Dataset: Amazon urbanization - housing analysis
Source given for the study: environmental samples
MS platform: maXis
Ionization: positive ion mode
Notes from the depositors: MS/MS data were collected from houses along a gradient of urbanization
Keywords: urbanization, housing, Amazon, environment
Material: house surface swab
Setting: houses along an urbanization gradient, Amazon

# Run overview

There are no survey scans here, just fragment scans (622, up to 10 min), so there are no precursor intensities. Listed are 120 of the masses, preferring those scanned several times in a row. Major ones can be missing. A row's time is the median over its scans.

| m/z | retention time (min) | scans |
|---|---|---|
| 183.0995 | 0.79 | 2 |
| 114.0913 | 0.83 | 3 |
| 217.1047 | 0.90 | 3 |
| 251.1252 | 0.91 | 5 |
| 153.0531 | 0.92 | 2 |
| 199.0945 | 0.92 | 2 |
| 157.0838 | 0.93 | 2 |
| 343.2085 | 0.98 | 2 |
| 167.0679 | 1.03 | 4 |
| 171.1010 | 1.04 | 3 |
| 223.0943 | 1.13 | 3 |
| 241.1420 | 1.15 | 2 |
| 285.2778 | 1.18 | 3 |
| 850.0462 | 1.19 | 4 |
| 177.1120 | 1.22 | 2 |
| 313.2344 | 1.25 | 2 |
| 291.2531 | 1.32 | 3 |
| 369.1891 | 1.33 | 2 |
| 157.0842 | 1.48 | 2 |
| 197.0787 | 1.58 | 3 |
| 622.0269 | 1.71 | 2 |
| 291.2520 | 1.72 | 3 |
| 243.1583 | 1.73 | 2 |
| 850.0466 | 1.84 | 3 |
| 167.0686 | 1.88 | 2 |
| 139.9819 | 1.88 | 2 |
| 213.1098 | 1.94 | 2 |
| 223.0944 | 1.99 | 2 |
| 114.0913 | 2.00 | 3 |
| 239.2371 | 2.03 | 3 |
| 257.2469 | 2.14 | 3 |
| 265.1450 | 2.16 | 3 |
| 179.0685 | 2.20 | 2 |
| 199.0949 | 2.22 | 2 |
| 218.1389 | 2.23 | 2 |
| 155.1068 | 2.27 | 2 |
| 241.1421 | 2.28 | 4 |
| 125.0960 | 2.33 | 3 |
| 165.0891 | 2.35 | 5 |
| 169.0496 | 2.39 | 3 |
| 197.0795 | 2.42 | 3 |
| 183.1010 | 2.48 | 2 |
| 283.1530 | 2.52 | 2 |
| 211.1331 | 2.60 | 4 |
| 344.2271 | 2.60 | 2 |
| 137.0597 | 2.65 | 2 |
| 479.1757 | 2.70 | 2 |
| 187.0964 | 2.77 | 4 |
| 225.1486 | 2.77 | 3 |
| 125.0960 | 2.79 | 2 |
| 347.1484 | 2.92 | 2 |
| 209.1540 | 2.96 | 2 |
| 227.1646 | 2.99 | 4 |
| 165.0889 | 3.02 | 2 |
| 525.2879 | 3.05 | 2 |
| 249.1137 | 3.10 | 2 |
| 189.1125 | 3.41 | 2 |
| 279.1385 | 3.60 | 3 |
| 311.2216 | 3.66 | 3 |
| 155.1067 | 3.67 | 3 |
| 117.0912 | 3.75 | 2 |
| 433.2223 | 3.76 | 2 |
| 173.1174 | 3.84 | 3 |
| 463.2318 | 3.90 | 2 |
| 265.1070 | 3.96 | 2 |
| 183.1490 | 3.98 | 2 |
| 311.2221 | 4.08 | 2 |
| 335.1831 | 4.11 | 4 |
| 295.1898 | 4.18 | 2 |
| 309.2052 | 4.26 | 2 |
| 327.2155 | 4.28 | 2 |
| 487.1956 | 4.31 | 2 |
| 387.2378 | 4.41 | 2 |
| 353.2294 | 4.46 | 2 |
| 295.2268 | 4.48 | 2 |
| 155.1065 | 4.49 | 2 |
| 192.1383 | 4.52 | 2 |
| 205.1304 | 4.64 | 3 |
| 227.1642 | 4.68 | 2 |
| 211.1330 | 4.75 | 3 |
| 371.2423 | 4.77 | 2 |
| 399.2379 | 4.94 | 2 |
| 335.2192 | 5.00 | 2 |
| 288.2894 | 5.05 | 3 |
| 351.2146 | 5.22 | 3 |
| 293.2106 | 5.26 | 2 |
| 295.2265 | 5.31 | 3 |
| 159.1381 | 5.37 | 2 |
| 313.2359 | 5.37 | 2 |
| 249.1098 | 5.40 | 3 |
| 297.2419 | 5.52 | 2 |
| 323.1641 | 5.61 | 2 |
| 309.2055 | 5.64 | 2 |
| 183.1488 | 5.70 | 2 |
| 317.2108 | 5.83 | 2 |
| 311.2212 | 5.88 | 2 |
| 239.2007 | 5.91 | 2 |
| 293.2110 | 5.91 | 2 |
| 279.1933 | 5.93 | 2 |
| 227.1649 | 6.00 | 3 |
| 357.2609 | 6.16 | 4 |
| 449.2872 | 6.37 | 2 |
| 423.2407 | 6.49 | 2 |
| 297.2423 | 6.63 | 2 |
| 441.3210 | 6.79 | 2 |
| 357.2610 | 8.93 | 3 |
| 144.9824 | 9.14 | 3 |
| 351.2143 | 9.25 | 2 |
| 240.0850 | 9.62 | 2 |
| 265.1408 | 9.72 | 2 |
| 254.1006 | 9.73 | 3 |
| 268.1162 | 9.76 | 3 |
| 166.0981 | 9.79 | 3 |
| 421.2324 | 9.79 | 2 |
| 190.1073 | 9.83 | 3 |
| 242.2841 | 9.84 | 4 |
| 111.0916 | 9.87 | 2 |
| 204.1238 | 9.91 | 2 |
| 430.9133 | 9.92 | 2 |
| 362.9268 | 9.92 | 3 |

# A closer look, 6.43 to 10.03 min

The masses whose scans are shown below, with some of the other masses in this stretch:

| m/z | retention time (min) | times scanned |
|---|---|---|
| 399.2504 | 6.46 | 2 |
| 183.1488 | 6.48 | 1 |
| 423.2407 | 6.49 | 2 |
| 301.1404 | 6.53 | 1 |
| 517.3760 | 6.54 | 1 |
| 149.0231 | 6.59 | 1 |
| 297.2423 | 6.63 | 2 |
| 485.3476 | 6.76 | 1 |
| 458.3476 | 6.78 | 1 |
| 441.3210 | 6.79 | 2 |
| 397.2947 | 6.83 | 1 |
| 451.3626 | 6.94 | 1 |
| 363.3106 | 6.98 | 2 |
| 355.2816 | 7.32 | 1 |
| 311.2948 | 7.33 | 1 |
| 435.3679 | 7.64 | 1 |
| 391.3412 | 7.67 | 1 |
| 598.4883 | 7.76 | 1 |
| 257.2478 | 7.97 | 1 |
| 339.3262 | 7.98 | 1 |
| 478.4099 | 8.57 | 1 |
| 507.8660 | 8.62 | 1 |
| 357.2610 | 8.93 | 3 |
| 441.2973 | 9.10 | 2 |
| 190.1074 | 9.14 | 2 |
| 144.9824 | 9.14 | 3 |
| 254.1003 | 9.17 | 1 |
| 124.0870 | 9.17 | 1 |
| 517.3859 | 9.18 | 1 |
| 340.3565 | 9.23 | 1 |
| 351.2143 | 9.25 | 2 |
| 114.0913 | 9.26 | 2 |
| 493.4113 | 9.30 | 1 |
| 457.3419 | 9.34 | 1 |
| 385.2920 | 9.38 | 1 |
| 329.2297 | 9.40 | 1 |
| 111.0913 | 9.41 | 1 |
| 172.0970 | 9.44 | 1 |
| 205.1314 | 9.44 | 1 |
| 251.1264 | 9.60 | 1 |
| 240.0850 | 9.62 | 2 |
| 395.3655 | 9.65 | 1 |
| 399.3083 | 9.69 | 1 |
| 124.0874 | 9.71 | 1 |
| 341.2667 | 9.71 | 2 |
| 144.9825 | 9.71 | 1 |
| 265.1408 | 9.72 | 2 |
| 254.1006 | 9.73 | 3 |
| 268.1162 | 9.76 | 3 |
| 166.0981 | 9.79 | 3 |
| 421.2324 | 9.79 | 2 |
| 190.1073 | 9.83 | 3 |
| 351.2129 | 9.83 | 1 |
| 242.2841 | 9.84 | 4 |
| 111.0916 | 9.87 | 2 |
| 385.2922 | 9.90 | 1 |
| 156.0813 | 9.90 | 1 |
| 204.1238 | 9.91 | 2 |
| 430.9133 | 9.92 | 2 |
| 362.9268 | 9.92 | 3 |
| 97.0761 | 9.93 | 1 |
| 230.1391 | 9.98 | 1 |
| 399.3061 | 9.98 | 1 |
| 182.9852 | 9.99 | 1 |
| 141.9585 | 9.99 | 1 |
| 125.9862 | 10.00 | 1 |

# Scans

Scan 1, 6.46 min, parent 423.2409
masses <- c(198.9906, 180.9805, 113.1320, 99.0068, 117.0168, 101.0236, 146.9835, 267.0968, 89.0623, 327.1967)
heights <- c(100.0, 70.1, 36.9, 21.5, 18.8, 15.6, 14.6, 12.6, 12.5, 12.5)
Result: Tentatively Docusate, CCCCC(CC)COC(=O)CC(C(=O)OCC(CC)CCCC)S(=O)(=O)O (C20H38O7S, [M+H]+). Class: Fatty Acyls.
Structure candidates for C20H38O7S [M+H]+, most likely first: Docusate, CCCCC(CC)COC(=O)CC(C(=O)OCC(CC)CCCC)S(=O)(=O)O (0.56); 1,4-dioctoxy-1,4-dioxobutane-2-sulfonic acid, CCCCCCCCOC(=O)CC(C(=O)OCCCCCCCC)S(=O)(=O)O (0.09); none of these (0.35)
Annotated peaks: 99.0068: C4H3O3+; 101.0236: C4H5O3+; 113.1320: C8H17+; 180.9805: C4H5O6S+; 198.9906: C4H7O7S+; 327.1967: C18H31O3S+

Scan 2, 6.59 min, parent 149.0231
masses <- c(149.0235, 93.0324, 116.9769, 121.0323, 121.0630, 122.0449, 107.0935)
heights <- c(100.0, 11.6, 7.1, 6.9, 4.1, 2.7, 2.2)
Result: Tentative composition C8H5O3+.

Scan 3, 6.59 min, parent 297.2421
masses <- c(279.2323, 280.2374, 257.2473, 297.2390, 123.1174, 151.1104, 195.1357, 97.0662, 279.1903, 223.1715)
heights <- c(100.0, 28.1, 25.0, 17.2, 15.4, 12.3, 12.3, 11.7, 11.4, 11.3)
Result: Tentative composition C18H33O3+.
Annotated peaks: 123.1174: C9H15+; 151.1104: C10H15O+; 279.2323: C18H31O2+ (loss of H2O); 297.2390: C18H33O3+ precursor

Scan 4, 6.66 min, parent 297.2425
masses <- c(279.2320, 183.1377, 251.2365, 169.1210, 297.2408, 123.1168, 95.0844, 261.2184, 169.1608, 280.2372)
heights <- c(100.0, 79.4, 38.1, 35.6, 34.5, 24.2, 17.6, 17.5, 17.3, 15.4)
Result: Composition C18H33O3+; not identified further.
Annotated peaks: 95.0844: C7H11+; 123.1168: C9H15+; 169.1210: C10H17O2+; 183.1377: C11H19O2+; 251.2365: C17H31O+ (loss of CH2O2); 279.2320: C18H31O2+ (loss of H2O); 297.2408: C18H33O3+ precursor

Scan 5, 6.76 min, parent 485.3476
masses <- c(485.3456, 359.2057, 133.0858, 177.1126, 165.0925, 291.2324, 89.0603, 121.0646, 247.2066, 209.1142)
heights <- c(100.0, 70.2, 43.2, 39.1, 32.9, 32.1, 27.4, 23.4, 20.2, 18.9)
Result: C27H49O7+; most likely C27H48O7 as [M+H]+. No structure assigned. Class: Benzene and substituted derivatives.
Structure candidates for C27H48O7 [M+H]+, most likely first: CCCCCCC(C)(C)c1ccc(OCCOCCOCCOCCOCCOCCO)cc1 (0.26); CCCCCCCCCc1ccc(OCCOCCOCCOCCOCCOCCO)cc1 (0.05); none of these (0.69)
Annotated peaks: 121.0646: C8H9O+; 247.2066: C17H27O+; 291.2324: C19H31O2+; 359.2057: C18H31O7+; 485.3456: C27H49O7+ precursor

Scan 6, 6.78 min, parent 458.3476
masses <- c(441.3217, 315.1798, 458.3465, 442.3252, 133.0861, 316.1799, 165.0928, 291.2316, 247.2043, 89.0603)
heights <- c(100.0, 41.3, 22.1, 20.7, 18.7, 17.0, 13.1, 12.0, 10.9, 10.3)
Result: Composition C25H48NO6+; not identified further. Another ion of the same compound would help confirm this.
Annotated peaks: 247.2043: C17H27O+; 315.1798: C16H27O6+; 441.3217: C25H45O6+ (loss of NH3); 458.3465: C25H48NO6+ precursor

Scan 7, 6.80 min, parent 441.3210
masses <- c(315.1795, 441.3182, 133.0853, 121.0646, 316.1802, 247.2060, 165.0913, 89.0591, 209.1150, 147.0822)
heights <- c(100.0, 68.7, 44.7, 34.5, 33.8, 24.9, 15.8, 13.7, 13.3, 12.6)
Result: Tentative composition C25H45O6+.
Structure candidates for C25H44O6 [M+H]+, most likely first: CCCCCCCCCc1ccc(OCCOCCOCCOCCOCCO)cc1 (0.38); CCCCCCCCCc1ccccc1OCCOCCOCCOCCOCCO (0.03); none of these (0.59)
Annotated peaks: 121.0646: C8H9O+; 165.0913: C10H13O2+; 247.2060: C17H27O+; 315.1795: C16H27O6+; 441.3182: C25H45O6+ precursor

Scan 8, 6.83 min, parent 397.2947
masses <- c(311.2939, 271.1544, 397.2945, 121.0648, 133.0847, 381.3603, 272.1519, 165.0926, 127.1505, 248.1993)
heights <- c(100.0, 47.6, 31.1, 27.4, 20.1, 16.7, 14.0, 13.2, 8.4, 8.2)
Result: Tentative composition C23H41O5+.
Structure candidates for C23H40O5 [M+H]+, most likely first: CC(C)CCCCCCc1ccc(OCCOCCOCCOCCO)cc1 (0.20); nonoxynol 4, CCCCCCCCCc1ccc(OCCOCCOCCOCCO)cc1 (0.11); 2-[2-[2-(2-nonoxyethoxy)ethoxy]ethoxy]ethoxybenzene, CCCCCCCCCOCCOCCOCCOCCOc1ccccc1 (0.07); CCCCCCC(C)(C)c1ccc(OCCOCCOCCOCCO)cc1 (0.04); none of these (0.58)
Annotated peaks: 121.0648: C8H9O+; 271.1544: C14H23O5+; 311.2939: C20H39O2+ (loss of C3H2O3); 397.2945: C23H41O5+ precursor

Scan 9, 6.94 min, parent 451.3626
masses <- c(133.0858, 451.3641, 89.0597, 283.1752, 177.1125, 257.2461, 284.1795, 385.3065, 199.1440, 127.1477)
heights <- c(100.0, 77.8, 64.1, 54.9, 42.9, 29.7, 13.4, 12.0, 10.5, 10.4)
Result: Tentatively Hexaethylene glycol monododecyl ether, CCCCCCCCCCCCOCCOCCOCCOCCOCCOCCO or a related isomer (C24H50O7, [M+H]+). Class: Organooxygen compounds.
Structure candidates for C24H50O7 [M+H]+, most likely first: Hexaethylene glycol monododecyl ether, CCCCCCCCCCCCOCCOCCOCCOCCOCCOCCO (0.42); none of these (0.58)
Annotated peaks: 127.1477: C9H19+; 257.2461: C16H33O2+; 283.1752: C12H27O7+; 451.3641: C24H51O7+ precursor

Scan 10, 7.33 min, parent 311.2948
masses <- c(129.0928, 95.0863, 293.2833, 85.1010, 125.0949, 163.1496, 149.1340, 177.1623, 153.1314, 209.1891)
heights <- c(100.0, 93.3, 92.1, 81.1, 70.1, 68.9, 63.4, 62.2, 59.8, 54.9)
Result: Composition C20H39O2+; not identified further. Much of the strong signal is not assigned to this ion.

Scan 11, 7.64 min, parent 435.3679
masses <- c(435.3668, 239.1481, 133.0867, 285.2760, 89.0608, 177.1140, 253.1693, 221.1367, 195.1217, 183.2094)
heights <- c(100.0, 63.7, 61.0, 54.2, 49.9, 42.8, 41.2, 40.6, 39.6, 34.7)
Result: Tentative composition C24H51O6+.

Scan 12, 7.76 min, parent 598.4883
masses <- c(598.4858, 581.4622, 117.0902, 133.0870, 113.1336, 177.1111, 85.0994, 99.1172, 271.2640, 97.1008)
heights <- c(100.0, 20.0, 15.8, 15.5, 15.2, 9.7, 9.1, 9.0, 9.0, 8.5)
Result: Tentative composition C31H68NO9+.
Annotated peaks: 97.1008: C7H13+; 99.1172: C7H15+; 113.1336: C8H17+; 117.0902: C6H13O2+; 271.2640: C17H35O2+; 581.4622: C31H65O9+ (loss of NH3); 598.4858: C31H68NO9+ precursor

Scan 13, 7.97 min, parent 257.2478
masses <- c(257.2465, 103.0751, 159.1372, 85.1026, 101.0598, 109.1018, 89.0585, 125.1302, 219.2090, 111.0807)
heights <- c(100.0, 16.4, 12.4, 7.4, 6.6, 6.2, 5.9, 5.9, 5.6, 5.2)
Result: Composition C16H33O2+; not identified further.

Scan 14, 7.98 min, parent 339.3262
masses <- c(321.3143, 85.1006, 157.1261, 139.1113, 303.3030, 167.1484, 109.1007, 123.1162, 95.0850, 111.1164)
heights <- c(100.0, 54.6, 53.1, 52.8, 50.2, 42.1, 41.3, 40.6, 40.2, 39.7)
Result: Composition C22H43O2+; not identified further.
Annotated peaks: 85.1006: C6H13+; 95.0850: C7H11+; 109.1007: C8H13+; 111.1164: C8H15+; 123.1162: C9H15+; 139.1113: C9H15O+; 303.3030: C22H39+ (loss of 2 H2O); 321.3143: C22H41O+ (loss of H2O)

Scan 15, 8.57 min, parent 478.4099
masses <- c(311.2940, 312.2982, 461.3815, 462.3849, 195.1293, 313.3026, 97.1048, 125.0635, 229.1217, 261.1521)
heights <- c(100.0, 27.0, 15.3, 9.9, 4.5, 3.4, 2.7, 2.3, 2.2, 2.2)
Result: Composition C26H56NO6+; not identified further. Much of the strong signal is not assigned to this ion.

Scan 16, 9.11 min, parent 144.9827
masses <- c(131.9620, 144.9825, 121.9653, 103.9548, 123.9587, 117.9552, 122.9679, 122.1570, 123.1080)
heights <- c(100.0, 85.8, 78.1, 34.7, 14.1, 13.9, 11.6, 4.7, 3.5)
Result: Probably not a sample metabolite as such: iron adduct ion, FeC3H7NO2+. A better scan would help confirm this.

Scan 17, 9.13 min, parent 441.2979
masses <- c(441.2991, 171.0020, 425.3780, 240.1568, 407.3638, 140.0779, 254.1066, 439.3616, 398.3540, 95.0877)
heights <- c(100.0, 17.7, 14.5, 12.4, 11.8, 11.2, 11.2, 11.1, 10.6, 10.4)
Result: Tentative composition C26H42NaO4+. Another ion of the same compound would help confirm this. Much of the strong signal is not assigned to this ion.

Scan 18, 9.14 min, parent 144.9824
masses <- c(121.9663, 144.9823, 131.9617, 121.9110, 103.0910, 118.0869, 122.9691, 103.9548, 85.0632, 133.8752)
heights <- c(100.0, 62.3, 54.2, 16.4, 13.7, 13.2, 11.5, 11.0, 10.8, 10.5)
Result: Probably not a sample metabolite as such: iron adduct ion, FeC3H7NO2+. A better scan would help confirm this.

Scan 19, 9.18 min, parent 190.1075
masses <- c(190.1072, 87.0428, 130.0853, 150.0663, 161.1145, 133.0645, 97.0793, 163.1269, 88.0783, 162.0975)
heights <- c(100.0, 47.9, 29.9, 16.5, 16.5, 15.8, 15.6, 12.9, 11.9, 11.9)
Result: Tentative composition C8H16NO4+. The call may need more than this one scan.

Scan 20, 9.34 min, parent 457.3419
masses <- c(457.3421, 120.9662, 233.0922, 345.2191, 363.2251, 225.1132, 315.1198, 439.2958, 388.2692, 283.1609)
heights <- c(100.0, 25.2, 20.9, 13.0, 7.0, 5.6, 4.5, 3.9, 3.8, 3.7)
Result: Composition C24H51NaO4P+; not identified further.

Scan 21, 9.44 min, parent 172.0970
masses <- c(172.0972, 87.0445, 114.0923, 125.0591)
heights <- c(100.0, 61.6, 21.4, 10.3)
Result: Tentative composition C8H14NO3+.
Annotated peaks: 87.0445: C4H7O2+ (loss of C4H7NO); 114.0923: C6H12NO+ (loss of C2H2O2); 125.0591: C7H9O2+ (loss of CH5NO); 172.0972: C8H14NO3+ precursor

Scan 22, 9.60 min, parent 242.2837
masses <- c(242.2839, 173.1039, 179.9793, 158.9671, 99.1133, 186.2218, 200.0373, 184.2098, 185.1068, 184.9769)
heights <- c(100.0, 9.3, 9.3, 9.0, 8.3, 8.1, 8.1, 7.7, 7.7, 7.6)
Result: Tentative composition C16H36N+. A better scan would help confirm this.

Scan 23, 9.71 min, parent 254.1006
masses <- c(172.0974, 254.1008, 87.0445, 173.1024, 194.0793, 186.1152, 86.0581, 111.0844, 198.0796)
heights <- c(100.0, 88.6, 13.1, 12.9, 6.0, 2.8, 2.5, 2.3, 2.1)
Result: Tentatively 2-[acetyl(2-acetyloxyethyl)amino]ethyl acetate, CC(=O)OCCN(CCOC(C)=O)C(C)=O or a related isomer (C10H17NO5, [M+Na]+).
Structure candidates for C10H17NO5 [M+Na]+, most likely first: 2-[acetyl(2-acetyloxyethyl)amino]ethyl acetate, CC(=O)OCCN(CCOC(C)=O)C(C)=O (0.49); none of these (0.51)
Annotated peaks: 87.0445: C4H7O2+; 172.0974: C8H14NO3+ (loss of C2H3NaO2); 194.0793: C8H13NNaO3+ (loss of C2H4O2); 254.1008: C10H17NNaO5+ precursor

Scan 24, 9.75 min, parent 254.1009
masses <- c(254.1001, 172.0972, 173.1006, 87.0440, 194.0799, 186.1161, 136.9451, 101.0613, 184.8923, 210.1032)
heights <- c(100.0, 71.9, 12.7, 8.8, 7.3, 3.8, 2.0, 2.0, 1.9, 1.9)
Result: Tentatively 2-[acetyl(2-acetyloxyethyl)amino]ethyl acetate, CC(=O)OCCN(CCOC(C)=O)C(C)=O or a related isomer (C10H17NO5, [M+Na]+).
Structure candidates for C10H17NO5 [M+Na]+, most likely first: 2-[acetyl(2-acetyloxyethyl)amino]ethyl acetate, CC(=O)OCCN(CCOC(C)=O)C(C)=O (0.49); none of these (0.51)
Annotated peaks: 87.0440: C4H7O2+; 172.0972: C8H14NO3+ (loss of C2H3NaO2); 254.1001: C10H17NNaO5+ precursor

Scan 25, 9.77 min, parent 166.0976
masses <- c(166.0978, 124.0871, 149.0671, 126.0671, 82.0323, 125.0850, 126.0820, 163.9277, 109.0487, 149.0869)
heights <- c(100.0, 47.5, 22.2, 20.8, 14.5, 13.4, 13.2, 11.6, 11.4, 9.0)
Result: Tentative composition C8H12N3O+. A better scan would help confirm this.

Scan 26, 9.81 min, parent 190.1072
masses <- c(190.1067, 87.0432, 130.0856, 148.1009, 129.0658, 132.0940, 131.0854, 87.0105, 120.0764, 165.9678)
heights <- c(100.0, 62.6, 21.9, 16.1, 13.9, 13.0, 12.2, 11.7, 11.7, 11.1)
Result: Tentative composition C8H16NO4+.

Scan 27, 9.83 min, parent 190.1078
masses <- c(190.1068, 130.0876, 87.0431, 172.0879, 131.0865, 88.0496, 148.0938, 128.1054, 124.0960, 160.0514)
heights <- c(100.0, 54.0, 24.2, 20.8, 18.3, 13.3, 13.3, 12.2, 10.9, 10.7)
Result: Tentative composition C8H16NO4+.

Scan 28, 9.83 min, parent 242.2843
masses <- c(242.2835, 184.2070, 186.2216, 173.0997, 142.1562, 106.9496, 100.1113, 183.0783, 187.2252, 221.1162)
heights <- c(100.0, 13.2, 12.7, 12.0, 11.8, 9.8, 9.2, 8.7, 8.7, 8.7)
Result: Composition C16H36N+; not identified further.

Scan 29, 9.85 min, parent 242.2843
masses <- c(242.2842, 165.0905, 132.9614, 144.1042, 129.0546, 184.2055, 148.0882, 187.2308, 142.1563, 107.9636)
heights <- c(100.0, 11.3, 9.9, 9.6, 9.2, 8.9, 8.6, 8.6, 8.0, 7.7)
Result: Tentative composition C16H36N+.

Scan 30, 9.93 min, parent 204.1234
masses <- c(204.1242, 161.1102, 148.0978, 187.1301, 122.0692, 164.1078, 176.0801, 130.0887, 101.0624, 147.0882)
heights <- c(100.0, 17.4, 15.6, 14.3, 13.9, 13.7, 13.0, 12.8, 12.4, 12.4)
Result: Tentative composition C10H14N5+. The call may need more than this one scan. Much of the strong signal is not assigned to this ion.

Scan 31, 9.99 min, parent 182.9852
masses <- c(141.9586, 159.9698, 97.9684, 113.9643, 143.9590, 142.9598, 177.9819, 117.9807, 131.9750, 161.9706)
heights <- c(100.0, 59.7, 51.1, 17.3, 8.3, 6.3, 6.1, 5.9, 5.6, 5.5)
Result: Reads as inorganic or metal-containing ion.

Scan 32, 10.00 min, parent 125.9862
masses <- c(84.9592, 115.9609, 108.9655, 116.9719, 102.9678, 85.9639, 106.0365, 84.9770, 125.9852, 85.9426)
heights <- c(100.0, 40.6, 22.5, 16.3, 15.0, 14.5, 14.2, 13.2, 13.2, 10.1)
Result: Reads as inorganic or metal-containing ion.

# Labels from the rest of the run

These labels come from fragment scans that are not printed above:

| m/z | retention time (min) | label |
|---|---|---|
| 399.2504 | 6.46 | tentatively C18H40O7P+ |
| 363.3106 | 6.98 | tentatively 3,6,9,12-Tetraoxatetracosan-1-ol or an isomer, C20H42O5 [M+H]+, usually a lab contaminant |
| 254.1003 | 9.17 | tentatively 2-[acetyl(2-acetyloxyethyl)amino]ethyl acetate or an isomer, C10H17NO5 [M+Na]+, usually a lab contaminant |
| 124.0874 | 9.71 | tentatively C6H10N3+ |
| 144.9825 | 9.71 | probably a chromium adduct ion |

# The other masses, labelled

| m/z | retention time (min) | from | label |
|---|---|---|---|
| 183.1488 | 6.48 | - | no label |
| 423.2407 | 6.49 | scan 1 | tentatively Docusate, C20H38O7S [M+H]+, usually a lab contaminant |
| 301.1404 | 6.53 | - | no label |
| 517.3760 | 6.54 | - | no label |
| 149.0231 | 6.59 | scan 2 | tentatively C8H5O3+ |
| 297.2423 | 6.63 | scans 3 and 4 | tentatively C18H33O3+ |
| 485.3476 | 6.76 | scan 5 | probably C27H48O7 [M+H]+ |
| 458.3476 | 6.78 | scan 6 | probably C25H48NO6+ |
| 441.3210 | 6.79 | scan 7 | tentatively C25H45O6+ |
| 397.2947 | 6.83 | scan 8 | tentatively C23H41O5+ |
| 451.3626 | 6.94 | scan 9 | tentatively Hexaethylene glycol monododecyl ether or an isomer, C24H50O7 [M+H]+, usually a lab contaminant |
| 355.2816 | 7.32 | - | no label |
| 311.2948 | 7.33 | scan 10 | probably C20H39O2+ (the spectrum may be mixed) |
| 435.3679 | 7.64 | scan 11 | tentatively C24H51O6+ |
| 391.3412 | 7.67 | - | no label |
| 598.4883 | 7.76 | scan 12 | tentatively C31H68NO9+ |
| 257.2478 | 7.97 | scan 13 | probably C16H33O2+ |
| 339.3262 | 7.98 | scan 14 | C22H43O2+ |
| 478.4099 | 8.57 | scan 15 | probably C26H56NO6+ (the spectrum may be mixed) |
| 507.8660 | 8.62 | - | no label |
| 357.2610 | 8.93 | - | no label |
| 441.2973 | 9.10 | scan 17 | tentatively C26H42NaO4+ (the spectrum may be mixed) |
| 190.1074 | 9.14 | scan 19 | tentatively C8H16NO4+ |
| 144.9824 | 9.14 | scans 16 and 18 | probably an iron adduct ion |
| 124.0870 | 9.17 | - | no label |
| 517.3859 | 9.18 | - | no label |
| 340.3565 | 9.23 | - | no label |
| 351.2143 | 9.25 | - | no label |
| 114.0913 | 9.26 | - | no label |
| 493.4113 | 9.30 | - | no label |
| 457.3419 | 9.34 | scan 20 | probably C24H51NaO4P+ |
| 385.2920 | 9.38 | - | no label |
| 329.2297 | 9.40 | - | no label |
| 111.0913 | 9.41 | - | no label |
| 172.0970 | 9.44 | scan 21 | tentatively C8H14NO3+ |
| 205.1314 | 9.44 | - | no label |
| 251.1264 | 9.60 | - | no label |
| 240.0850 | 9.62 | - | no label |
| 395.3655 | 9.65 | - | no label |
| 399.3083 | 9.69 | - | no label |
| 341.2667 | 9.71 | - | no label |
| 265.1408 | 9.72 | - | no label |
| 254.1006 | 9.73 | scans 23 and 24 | tentatively 2-[acetyl(2-acetyloxyethyl)amino]ethyl acetate or an isomer, C10H17NO5 [M+Na]+, usually a lab contaminant |
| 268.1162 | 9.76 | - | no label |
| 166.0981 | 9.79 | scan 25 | tentatively C8H12N3O+ |
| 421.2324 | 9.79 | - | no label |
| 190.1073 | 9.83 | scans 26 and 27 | tentatively C8H16NO4+ |
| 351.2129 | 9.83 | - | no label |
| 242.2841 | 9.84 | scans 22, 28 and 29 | tentatively C16H36N+ |
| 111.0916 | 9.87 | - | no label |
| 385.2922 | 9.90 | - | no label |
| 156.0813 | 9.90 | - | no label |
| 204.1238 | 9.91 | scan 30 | tentatively C10H14N5+ (the spectrum may be mixed) |
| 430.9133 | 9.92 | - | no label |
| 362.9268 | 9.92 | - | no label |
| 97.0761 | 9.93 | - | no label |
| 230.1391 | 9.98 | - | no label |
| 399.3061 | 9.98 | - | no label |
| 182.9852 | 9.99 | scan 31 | probably an inorganic or metal-containing ion |
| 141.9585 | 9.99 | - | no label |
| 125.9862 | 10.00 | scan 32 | probably an inorganic or metal-containing ion |